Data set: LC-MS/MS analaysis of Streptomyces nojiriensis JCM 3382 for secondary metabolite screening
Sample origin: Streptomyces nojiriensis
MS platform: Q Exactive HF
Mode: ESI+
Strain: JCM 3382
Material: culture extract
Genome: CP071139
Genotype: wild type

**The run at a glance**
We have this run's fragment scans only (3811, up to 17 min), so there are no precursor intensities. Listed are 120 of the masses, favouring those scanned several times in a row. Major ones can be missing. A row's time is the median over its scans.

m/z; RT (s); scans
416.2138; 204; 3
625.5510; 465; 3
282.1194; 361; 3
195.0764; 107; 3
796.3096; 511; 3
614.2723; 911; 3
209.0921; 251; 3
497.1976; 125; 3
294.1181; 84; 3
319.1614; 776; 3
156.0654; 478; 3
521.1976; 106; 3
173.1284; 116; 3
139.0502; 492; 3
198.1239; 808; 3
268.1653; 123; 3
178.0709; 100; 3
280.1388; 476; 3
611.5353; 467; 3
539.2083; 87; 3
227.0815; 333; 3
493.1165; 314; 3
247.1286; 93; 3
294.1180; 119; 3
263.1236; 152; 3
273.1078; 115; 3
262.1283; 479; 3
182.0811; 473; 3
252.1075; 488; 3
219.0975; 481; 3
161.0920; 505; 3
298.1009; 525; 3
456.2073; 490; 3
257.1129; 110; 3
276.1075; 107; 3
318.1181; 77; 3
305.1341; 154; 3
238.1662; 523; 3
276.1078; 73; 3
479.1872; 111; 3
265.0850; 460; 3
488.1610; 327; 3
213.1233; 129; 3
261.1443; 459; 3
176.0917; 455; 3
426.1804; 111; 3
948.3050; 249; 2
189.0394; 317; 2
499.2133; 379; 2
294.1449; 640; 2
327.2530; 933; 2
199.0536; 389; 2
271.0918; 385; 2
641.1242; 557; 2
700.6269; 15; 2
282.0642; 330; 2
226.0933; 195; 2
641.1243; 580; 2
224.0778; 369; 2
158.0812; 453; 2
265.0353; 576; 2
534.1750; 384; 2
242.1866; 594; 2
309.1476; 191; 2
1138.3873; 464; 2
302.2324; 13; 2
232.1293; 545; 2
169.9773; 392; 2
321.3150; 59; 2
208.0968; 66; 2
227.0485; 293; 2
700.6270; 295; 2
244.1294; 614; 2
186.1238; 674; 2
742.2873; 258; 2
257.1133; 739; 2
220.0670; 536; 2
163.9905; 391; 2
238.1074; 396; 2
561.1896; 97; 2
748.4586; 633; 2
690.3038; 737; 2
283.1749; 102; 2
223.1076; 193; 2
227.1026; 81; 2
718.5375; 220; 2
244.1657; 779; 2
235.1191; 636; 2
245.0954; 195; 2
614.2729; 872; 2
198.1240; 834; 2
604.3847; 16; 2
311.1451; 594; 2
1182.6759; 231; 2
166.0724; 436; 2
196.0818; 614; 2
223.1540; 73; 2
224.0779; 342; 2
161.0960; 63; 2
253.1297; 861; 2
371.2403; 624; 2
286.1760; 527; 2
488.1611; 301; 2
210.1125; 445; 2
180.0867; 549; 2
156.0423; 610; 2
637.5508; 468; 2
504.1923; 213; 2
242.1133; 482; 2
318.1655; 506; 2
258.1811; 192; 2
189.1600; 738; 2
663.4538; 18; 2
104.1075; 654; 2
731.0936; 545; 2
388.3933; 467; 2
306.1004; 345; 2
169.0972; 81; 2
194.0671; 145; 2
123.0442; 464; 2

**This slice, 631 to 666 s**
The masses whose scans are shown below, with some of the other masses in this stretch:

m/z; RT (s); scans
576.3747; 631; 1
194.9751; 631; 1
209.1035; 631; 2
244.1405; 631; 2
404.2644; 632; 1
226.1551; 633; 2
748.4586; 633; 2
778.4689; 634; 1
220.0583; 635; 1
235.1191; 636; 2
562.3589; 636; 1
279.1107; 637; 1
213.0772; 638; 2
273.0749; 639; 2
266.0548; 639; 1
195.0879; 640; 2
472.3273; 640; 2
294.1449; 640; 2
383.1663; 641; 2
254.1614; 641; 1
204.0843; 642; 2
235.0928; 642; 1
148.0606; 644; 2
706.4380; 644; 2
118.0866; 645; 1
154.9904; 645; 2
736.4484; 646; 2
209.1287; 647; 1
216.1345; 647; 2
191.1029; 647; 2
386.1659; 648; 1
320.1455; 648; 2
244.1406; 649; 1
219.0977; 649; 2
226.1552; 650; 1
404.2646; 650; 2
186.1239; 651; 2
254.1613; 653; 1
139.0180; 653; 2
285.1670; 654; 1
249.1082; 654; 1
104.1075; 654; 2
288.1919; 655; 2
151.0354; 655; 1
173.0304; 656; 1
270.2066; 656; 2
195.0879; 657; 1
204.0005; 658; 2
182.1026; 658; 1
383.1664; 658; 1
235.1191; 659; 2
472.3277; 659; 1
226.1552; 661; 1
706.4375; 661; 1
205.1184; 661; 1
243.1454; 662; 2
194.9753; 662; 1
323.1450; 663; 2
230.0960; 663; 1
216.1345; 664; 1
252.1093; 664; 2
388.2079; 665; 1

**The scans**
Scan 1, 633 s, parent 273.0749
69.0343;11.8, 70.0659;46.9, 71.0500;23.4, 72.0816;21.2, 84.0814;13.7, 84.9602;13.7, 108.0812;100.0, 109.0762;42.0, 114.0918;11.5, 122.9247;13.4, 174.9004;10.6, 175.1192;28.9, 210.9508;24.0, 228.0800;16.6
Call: C11H14KN4O2+; most likely C11H14N4O2 as [M+K]+. No structure assigned. Another ion of the same compound would help confirm this.
Peak formulas, by exact mass: 114.0918: C6H12NO+; 109.0762: C6H9N2+; 108.0812: C7H10N+; 84.0814: C5H10N+; 72.0816: C4H10N+; 71.0500: C4H7O+; 70.0659: C4H8N+; 69.0343: C4H5O+

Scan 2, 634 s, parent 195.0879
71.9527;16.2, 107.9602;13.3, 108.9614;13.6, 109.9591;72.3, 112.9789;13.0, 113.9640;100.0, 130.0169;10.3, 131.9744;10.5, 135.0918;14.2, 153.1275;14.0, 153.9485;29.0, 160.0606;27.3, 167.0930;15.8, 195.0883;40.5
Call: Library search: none. No formula scored well. Losses from the precursor: CO to 167.0930. Low-mass fragments fit 167.0930 C7H11N4O+.

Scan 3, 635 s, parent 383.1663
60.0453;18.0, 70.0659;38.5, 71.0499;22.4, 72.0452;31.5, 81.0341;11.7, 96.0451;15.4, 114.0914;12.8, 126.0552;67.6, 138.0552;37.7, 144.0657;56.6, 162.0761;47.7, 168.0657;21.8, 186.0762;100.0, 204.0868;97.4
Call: C14H27N2O10+; most likely C14H26N2O10 as [M+H]+. No structure assigned.
Peak formulas, by exact mass: 204.0868: C8H14NO5+; 186.0762: C8H12NO4+; 168.0657: C8H10NO3+; 162.0761: C6H12NO4+; 144.0657: C6H10NO3+; 138.0552: C7H8NO2+; 126.0552: C6H8NO2+; 114.0914: C6H12NO+; 96.0451: C5H6NO+; 81.0341: C5H5O+; 72.0452: C3H6NO+; 71.0499: C4H7O+; 70.0659: C4H8N+; 60.0453: C2H6NO+

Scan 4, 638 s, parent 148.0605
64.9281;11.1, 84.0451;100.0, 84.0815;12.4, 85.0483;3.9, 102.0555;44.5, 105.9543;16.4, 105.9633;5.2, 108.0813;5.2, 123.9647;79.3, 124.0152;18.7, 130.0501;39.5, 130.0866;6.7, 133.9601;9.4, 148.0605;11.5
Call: glutamic acid, NC(CCC(=O)O)C(=O)O; C5H9NO4, [M+H]+. No standard was run. Class: Carboxylic acids and derivatives.
Structure candidates for C5H9NO4 [M+H]+, most likely first: 93% glutamic acid, NC(CCC(=O)O)C(=O)O; 7% none of these
Peak formulas, by exact mass: 148.0605: C5H10NO4+ (precursor); 130.0501: C5H8NO3+ loss of H2O; 102.0555: C4H8NO2+ loss of CH2O2; 84.0451: C4H6NO+ loss of CH2O2 + H2O

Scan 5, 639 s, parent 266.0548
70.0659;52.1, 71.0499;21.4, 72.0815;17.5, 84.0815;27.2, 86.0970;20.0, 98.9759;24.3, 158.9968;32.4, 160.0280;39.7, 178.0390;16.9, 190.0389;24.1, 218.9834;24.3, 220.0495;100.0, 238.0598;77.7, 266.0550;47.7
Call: Likely metal adduct ion.

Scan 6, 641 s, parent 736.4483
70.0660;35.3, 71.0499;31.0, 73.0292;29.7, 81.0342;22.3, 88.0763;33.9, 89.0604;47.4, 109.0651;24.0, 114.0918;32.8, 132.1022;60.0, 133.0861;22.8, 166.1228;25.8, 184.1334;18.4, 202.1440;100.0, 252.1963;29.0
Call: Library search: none. Formula candidates: C36H66NO14+, score 0.46. Low-mass fragments fit 166.1228 C10H16NO+, 133.0861 C6H13O3+, 132.1022 C6H14NO2+, 114.0918 C6H12NO+, 109.0651 C7H9O+, 89.0604 C4H9O2+, 88.0763 C4H10NO+, 81.0342 C5H5O+. Commonly read as 133.0861 (polyethylene glycol unit), 89.0604 (polyethylene glycol unit), though other structures fit.

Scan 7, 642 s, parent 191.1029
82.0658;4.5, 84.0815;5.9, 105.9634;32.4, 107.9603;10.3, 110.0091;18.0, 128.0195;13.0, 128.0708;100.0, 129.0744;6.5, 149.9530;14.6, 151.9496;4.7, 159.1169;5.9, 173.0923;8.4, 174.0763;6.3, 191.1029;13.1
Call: Ion formula C7H15N2O4+; adduct and structure open. Possibly formed in the source.
Peak formulas, by exact mass: 191.1029: C7H15N2O4+ (precursor); 174.0763: C7H12NO4+ loss of NH3; 173.0923: C7H13N2O3+ loss of H2O; 128.0708: C6H10NO2+ loss of CH5NO2; 84.0815: C5H10N+; 82.0658: C5H8N+

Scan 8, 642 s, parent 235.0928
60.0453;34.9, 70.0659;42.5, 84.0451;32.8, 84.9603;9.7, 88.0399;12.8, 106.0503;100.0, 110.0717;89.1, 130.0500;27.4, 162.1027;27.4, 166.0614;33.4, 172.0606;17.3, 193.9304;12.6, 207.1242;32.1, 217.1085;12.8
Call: C8H15N2O6+; most likely C8H14N2O6 as [M+H]+. No structure assigned. Class: Carboxylic acids and derivatives.
Structure candidates for C8H14N2O6 [M+H]+, most likely first: 43% NC(CCC(=O)NC(CO)C(=O)O)C(=O)O; 5% H-glu-ser-oh, NC(CCC(=O)O)C(=O)NC(CO)C(=O)O; 52% none of these
Peak formulas, by exact mass: 172.0606: C7H10NO4+ loss of CH5NO2; 130.0500: C5H8NO3+; 106.0503: C3H8NO3+; 88.0399: C3H6NO2+; 84.0451: C4H6NO+; 70.0659: C4H8N+; 60.0453: C2H6NO+

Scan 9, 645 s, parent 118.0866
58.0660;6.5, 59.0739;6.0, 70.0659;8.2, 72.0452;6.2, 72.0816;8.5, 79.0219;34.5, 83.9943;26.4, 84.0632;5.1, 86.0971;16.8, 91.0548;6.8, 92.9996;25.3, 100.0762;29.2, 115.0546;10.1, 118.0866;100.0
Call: Best ion formula, uncertain: C5H12NO2+.

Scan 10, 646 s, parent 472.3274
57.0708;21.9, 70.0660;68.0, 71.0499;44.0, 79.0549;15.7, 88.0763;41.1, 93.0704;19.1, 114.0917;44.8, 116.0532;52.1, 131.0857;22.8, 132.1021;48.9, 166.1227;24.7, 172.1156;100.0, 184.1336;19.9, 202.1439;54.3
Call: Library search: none. No formula scored well. Low-mass fragments fit 132.1021 C6H14NO2+, 131.0857 C10H11+, 114.0917 C6H12NO+, 93.0704 C7H9+, 88.0763 C4H10NO+, 79.0549 C6H7+.

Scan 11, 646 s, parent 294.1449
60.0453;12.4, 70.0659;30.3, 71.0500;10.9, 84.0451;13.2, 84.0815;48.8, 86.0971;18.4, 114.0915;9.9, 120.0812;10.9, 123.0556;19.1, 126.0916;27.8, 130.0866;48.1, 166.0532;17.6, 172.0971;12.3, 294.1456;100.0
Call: Best ion formula, uncertain: C14H20N3O4+.
Peak formulas, by exact mass: 294.1456: C14H20N3O4+ (precursor); 172.0971: C8H14NO3+; 166.0532: C11H6N2+•; 130.0866: C6H12NO2+; 126.0916: C7H12NO+; 123.0556: C6H7N2O+; 120.0812: C8H10N+; 114.0915: C6H12NO+; 86.0971: C5H12N+; 84.0815: C5H10N+; 84.0451: C4H6NO+; 71.0500: C4H7O+; 70.0659: C4H8N+; 60.0453: C2H6NO+

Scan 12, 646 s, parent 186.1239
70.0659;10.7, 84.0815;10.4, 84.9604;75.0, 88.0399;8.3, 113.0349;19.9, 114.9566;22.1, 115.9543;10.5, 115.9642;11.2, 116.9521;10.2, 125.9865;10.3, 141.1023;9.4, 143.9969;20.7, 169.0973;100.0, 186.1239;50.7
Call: Best ion formula, uncertain: C8H16N3O2+. A better scan would help confirm this.

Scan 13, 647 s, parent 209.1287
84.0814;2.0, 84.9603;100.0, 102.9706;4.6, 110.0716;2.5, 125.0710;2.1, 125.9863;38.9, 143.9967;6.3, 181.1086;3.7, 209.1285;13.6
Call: Best ion formula, uncertain: C11H17N2O2+. Another ion of the same compound would help confirm this. Some main peaks are unassigned, so the spectrum may be mixed.

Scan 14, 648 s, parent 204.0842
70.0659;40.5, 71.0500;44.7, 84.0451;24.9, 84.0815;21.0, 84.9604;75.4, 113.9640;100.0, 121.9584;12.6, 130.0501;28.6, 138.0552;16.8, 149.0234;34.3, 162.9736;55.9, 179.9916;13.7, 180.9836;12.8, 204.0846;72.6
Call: Ion formula C6H15NNaO5+; adduct and structure open. Another ion of the same compound would help confirm this.

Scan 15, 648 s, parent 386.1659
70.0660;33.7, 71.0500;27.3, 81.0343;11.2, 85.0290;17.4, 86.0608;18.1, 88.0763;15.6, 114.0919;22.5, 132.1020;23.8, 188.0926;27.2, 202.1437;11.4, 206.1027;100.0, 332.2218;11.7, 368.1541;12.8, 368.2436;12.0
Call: C14H28NO11+; most likely C14H27NO11 as [M+H]+. No structure assigned. Class: Organooxygen compounds.
Peak formulas, by exact mass: 206.1027: C8H16NO5+; 202.1437: C10H20NO3+; 188.0926: C8H14NO4+; 132.1020: C6H14NO2+; 114.0919: C6H12NO+; 88.0763: C4H10NO+; 86.0608: C4H8NO+; 85.0290: C4H5O2+; 81.0343: C5H5O+; 71.0500: C4H7O+; 70.0660: C4H8N+

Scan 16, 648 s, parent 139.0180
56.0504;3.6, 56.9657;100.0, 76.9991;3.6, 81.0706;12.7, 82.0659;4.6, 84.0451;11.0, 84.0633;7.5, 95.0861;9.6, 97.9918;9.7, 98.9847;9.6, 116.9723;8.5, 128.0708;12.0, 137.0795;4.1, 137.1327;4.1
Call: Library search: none. No formula scored well.

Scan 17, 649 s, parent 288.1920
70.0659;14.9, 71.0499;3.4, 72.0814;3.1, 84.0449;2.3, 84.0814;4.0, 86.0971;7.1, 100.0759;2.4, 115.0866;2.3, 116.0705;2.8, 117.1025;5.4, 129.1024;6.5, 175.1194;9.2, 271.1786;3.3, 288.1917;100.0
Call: Best ion formula, uncertain: C13H26N3O4+. This spectrum alone may not be enough to confirm it.
Peak formulas, by exact mass: 288.1917: C13H26N3O4+ (precursor); 129.1024: C6H13N2O+; 117.1025: C5H13N2O+; 116.0705: C5H10NO2+; 115.0866: C5H11N2O+; 100.0759: C5H10NO+; 86.0971: C5H12N+; 84.0814: C5H10N+; 84.0449: C4H6NO+; 72.0814: C4H10N+; 71.0499: C4H7O+; 70.0659: C4H8N+

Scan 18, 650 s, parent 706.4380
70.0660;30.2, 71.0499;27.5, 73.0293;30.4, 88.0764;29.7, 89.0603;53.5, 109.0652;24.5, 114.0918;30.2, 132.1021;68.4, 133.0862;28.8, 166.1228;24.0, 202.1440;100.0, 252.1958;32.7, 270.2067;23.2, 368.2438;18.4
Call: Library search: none. No formula scored well. Low-mass fragments fit 166.1228 C10H16NO+, 133.0862 C6H13O3+, 132.1021 C6H14NO2+, 114.0918 C6H12NO+, 109.0652 C7H9O+, 89.0603 C4H9O2+, 88.0764 C4H10NO+. Commonly read as 133.0862 (polyethylene glycol unit), 89.0603 (polyethylene glycol unit), though other structures fit.

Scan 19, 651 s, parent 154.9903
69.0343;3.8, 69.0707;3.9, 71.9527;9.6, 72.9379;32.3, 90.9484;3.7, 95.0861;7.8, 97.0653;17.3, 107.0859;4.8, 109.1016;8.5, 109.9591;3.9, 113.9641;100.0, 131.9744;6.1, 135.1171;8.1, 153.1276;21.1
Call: Likely iron adduct ion: FeC4H7N2O+.

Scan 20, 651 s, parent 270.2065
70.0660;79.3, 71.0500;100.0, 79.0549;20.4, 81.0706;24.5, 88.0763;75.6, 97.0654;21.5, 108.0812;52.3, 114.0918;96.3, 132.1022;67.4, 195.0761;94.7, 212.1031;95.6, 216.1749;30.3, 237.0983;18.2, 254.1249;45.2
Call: Best ion formula, uncertain: C15H28NO3+.
Peak formulas, by exact mass: 216.1749: C15H22N+ loss of 3 H2O; 132.1022: C6H14NO2+; 114.0918: C6H12NO+; 108.0812: C7H10N+; 97.0654: C6H9O+; 88.0763: C4H10NO+; 81.0706: C6H9+; 79.0549: C6H7+; 71.0500: C4H7O+; 70.0660: C4H8N+

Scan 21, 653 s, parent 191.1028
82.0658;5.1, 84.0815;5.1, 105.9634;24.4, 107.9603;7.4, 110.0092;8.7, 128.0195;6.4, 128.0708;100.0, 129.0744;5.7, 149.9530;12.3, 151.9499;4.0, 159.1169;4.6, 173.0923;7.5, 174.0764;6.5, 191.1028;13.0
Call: Ion formula C7H15N2O4+; adduct and structure open. Possibly formed in the source.
Peak formulas, by exact mass: 191.1028: C7H15N2O4+ (precursor); 174.0764: C7H12NO4+ loss of NH3; 173.0923: C7H13N2O3+ loss of H2O; 128.0708: C6H10NO2+ loss of CH5NO2; 84.0815: C5H10N+; 82.0658: C5H8N+

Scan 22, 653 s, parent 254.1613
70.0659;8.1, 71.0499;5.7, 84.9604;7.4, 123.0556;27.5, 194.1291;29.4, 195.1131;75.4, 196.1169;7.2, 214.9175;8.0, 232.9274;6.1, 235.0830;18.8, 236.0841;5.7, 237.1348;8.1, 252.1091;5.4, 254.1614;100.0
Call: Best ion formula, uncertain: C11H20N5O2+.
Structure candidates for C11H19N5O2 [M+H]+, most likely first: 32% Verpacamide A, NC(N)=NCCCC1NC(=O)C2CCCN2C1=O; 68% none of these
Peak formulas, by exact mass: 254.1614: C11H20N5O2+ (precursor); 237.1348: C11H17N4O2+ loss of NH3; 195.1131: C10H15N2O2+ loss of CH5N3; 194.1291: C10H16N3O+ loss of CH4N2O; 123.0556: C6H7N2O+; 71.0499: C4H7O+; 70.0659: C4H8N+

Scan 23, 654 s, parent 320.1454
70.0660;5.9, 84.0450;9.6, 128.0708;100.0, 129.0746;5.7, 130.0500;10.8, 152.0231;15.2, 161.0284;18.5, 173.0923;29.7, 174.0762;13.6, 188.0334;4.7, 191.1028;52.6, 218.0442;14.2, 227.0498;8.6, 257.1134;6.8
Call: Tentatively gamma-glutamyl-meso-diaminopimelic acid, NC(CCCC(NC(=O)CCC(N)C(=O)O)C(=O)O)C(=O)O or a related isomer (C12H21N3O7, [M+H]+). Class: Carboxylic acids and derivatives.
Structure candidates for C12H21N3O7 [M+H]+, most likely first: 26% gamma-glutamyl-meso-diaminopimelic acid, NC(CCCC(NC(=O)CCC(N)C(=O)O)C(=O)O)C(=O)O; 74% none of these
Peak formulas, by exact mass: 257.1134: C11H17N2O5+ loss of CH5NO2; 191.1028: C7H15N2O4+; 174.0762: C7H12NO4+; 173.0923: C7H13N2O3+; 152.0231: C6H4N2O3+•; 130.0500: C5H8NO3+; 128.0708: C6H10NO2+; 84.0450: C4H6NO+; 70.0660: C4H8N+

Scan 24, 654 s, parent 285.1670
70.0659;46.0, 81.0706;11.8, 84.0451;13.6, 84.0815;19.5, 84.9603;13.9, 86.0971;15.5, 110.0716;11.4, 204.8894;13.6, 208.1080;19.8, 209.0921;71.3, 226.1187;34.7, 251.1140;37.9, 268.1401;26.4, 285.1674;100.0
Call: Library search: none. No formula scored well. Low-mass fragments fit 110.0716 C5H8N3+, 86.0971 C5H12N+, 84.0815 C5H10N+, 84.0451 C4H6NO+, 81.0706 C6H9+. Commonly read as 110.0716 (histidine immonium), 86.0971 (leucine or isoleucine immonium), 84.0815 (lysine or pipecolate immonium), though other structures fit.

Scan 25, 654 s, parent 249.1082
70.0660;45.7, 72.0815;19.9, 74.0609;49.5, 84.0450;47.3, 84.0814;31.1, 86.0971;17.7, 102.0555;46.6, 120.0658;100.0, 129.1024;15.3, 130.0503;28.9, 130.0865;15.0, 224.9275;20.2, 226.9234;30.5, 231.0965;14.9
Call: Tentatively gamma-glutamylthreonine, CC(O)C(NC(=O)CCC(N)C(=O)O)C(=O)O or a related isomer (C9H16N2O6, [M+H]+). Class: Carboxylic acids and derivatives.
Structure candidates for C9H16N2O6 [M+H]+, most likely first: 13% gamma-glutamylthreonine, CC(O)C(NC(=O)CCC(N)C(=O)O)C(=O)O; 87% none of these
Peak formulas, by exact mass: 130.0865: C6H12NO2+; 130.0503: C5H8NO3+; 129.1024: C6H13N2O+; 120.0658: C4H10NO3+; 102.0555: C4H8NO2+; 86.0971: C5H12N+; 84.0814: C5H10N+; 84.0450: C4H6NO+; 74.0609: C3H8NO+; 72.0815: C4H10N+; 70.0660: C4H8N+

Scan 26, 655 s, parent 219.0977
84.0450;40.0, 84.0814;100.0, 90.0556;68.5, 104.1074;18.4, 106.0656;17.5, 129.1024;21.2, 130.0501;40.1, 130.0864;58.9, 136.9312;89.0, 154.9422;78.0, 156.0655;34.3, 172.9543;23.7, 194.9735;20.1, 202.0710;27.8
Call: Best ion formula, uncertain: C8H15N2O5+. Possibly formed in the source.
Peak formulas, by exact mass: 202.0710: C8H12NO5+ loss of NH3; 156.0655: C7H10NO3+ loss of CH5NO2; 130.0864: C6H12NO2+ loss of C2H3NO3; 130.0501: C5H8NO3+ loss of C3H7NO2; 129.1024: C6H13N2O+ loss of C2H2O4; 106.0656: C7H8N+; 104.1074: C5H14NO+; 90.0556: C3H8NO2+; 84.0814: C5H10N+; 84.0450: C4H6NO+

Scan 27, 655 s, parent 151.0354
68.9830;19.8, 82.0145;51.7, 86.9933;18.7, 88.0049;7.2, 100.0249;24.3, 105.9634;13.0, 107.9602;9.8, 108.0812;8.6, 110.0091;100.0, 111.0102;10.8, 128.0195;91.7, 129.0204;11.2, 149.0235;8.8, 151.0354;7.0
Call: Likely magnesium adduct ion: MgC5H7N2O2+.

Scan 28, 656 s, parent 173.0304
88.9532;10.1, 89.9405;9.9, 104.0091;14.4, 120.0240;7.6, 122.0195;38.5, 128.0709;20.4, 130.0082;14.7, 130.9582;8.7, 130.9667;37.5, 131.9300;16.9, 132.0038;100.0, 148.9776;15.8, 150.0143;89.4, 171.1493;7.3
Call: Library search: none. No formula scored well.

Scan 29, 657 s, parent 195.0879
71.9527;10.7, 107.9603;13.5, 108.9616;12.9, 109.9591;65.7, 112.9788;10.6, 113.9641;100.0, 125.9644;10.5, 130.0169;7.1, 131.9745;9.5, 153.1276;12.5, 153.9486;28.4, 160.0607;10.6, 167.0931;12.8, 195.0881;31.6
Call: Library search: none. No formula scored well. Losses from the precursor: CO to 167.0931. Low-mass fragments fit 167.0931 C7H11N4O+.

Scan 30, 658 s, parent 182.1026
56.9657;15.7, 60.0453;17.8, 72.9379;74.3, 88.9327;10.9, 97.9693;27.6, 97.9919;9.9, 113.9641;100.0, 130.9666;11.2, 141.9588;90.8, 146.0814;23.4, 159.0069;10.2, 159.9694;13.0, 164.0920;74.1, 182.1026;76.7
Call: C6H16NO5+; most likely C6H15NO5 as [M+H]+. No structure assigned. Some main peaks are unassigned, so the spectrum may be mixed.

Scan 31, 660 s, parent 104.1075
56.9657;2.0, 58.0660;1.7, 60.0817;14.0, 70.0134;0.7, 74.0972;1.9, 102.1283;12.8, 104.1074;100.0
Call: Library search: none. No formula scored well. Losses from the precursor: CH2O to 74.0972, C2H6O to 58.0660.

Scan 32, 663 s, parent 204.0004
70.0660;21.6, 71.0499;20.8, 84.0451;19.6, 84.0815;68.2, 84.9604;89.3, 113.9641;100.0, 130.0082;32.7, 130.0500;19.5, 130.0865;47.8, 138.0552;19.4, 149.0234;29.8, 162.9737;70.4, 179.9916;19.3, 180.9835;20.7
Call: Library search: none. No formula scored well.

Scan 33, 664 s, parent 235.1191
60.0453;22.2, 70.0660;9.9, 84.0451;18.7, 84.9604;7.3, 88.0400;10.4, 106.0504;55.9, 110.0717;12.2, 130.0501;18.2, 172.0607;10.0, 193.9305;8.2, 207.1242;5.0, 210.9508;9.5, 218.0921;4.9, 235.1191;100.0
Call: Ion formula C11H15N4O2+; adduct and structure open.

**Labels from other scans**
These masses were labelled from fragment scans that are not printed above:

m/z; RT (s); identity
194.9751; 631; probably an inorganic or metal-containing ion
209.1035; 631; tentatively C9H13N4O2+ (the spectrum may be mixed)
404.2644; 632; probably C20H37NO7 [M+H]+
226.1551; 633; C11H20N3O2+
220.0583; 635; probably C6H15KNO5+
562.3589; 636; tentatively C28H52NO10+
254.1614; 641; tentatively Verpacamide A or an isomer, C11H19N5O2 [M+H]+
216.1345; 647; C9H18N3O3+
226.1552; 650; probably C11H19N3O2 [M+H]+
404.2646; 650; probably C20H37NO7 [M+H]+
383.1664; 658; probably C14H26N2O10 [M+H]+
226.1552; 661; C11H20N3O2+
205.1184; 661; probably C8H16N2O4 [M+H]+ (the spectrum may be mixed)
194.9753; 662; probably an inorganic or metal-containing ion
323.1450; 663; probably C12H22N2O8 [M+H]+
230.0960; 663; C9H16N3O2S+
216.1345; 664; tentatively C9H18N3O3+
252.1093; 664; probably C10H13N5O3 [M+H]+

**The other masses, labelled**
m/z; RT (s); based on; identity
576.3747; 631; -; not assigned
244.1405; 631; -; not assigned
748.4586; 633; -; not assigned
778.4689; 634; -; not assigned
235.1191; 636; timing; probably [M+H]+ of the molecule that gives 273.0749 (C11H14N4O2)
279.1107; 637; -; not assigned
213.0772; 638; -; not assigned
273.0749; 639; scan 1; probably C11H14N4O2 [M+K]+
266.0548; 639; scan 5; probably a metal adduct ion
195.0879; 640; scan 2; not assigned
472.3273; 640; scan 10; not assigned
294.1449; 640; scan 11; tentatively C14H20N3O4+
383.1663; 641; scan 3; probably C14H26N2O10 [M+H]+
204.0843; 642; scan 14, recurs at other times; probably C6H15NNaO5+ (perhaps background, or a peak's tail)
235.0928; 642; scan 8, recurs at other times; probably C8H14N2O6 [M+H]+ (perhaps background, or a peak's tail)
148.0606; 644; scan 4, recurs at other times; glutamic acid, C5H9NO4 [M+H]+ (perhaps background, or a peak's tail)
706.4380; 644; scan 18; not assigned
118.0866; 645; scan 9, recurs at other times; tentatively C5H12NO2+ (perhaps background, or a peak's tail)
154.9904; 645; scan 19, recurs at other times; probably an iron adduct ion (perhaps background, or a peak's tail)
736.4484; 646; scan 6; not assigned
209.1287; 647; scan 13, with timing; probably [M+H-NH3]+ of the molecule that gives 226.1552 (C11H19N3O2)
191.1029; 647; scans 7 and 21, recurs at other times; probably C7H15N2O4+ (perhaps background, or a peak's tail)
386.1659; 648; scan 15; probably C14H27NO11 [M+H]+
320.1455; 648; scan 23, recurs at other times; tentatively gamma-glutamyl-meso-diaminopimelic acid or an isomer, C12H21N3O7 [M+H]+ (perhaps background, or a peak's tail)
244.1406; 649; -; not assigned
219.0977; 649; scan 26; tentatively C8H15N2O5+
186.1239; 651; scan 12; tentatively C8H16N3O2+
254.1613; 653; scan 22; tentatively C11H20N5O2+
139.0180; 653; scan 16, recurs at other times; not assigned (perhaps background, or a peak's tail)
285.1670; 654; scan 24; not assigned
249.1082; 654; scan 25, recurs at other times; tentatively gamma-glutamylthreonine or an isomer, C9H16N2O6 [M+H]+ (perhaps background, or a peak's tail)
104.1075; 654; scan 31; not assigned
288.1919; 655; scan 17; tentatively C13H26N3O4+
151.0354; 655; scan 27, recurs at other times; probably a magnesium adduct ion (perhaps background, or a peak's tail)
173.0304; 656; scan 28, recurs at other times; not assigned (perhaps background, or a peak's tail)
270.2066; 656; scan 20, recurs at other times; tentatively C15H28NO3+ (perhaps background, or a peak's tail)
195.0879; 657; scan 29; not assigned
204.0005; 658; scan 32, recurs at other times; not assigned (perhaps background, or a peak's tail)
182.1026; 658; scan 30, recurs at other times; probably C6H15NO5 [M+H]+ (the spectrum may be mixed) (perhaps background, or a peak's tail)
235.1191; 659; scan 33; probably C11H15N4O2+
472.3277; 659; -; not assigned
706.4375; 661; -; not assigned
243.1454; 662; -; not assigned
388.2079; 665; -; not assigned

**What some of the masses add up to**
- At 639 s, 2 masses probably come from one molecule, C11H14N4O2: 273.0749 [M+K]+ and 235.1191 [M+H]+.
- At 650 s, 2 masses probably come from one molecule, C11H19N3O2: 226.1552 [M+H]+ and 209.1287 [M+H-NH3]+.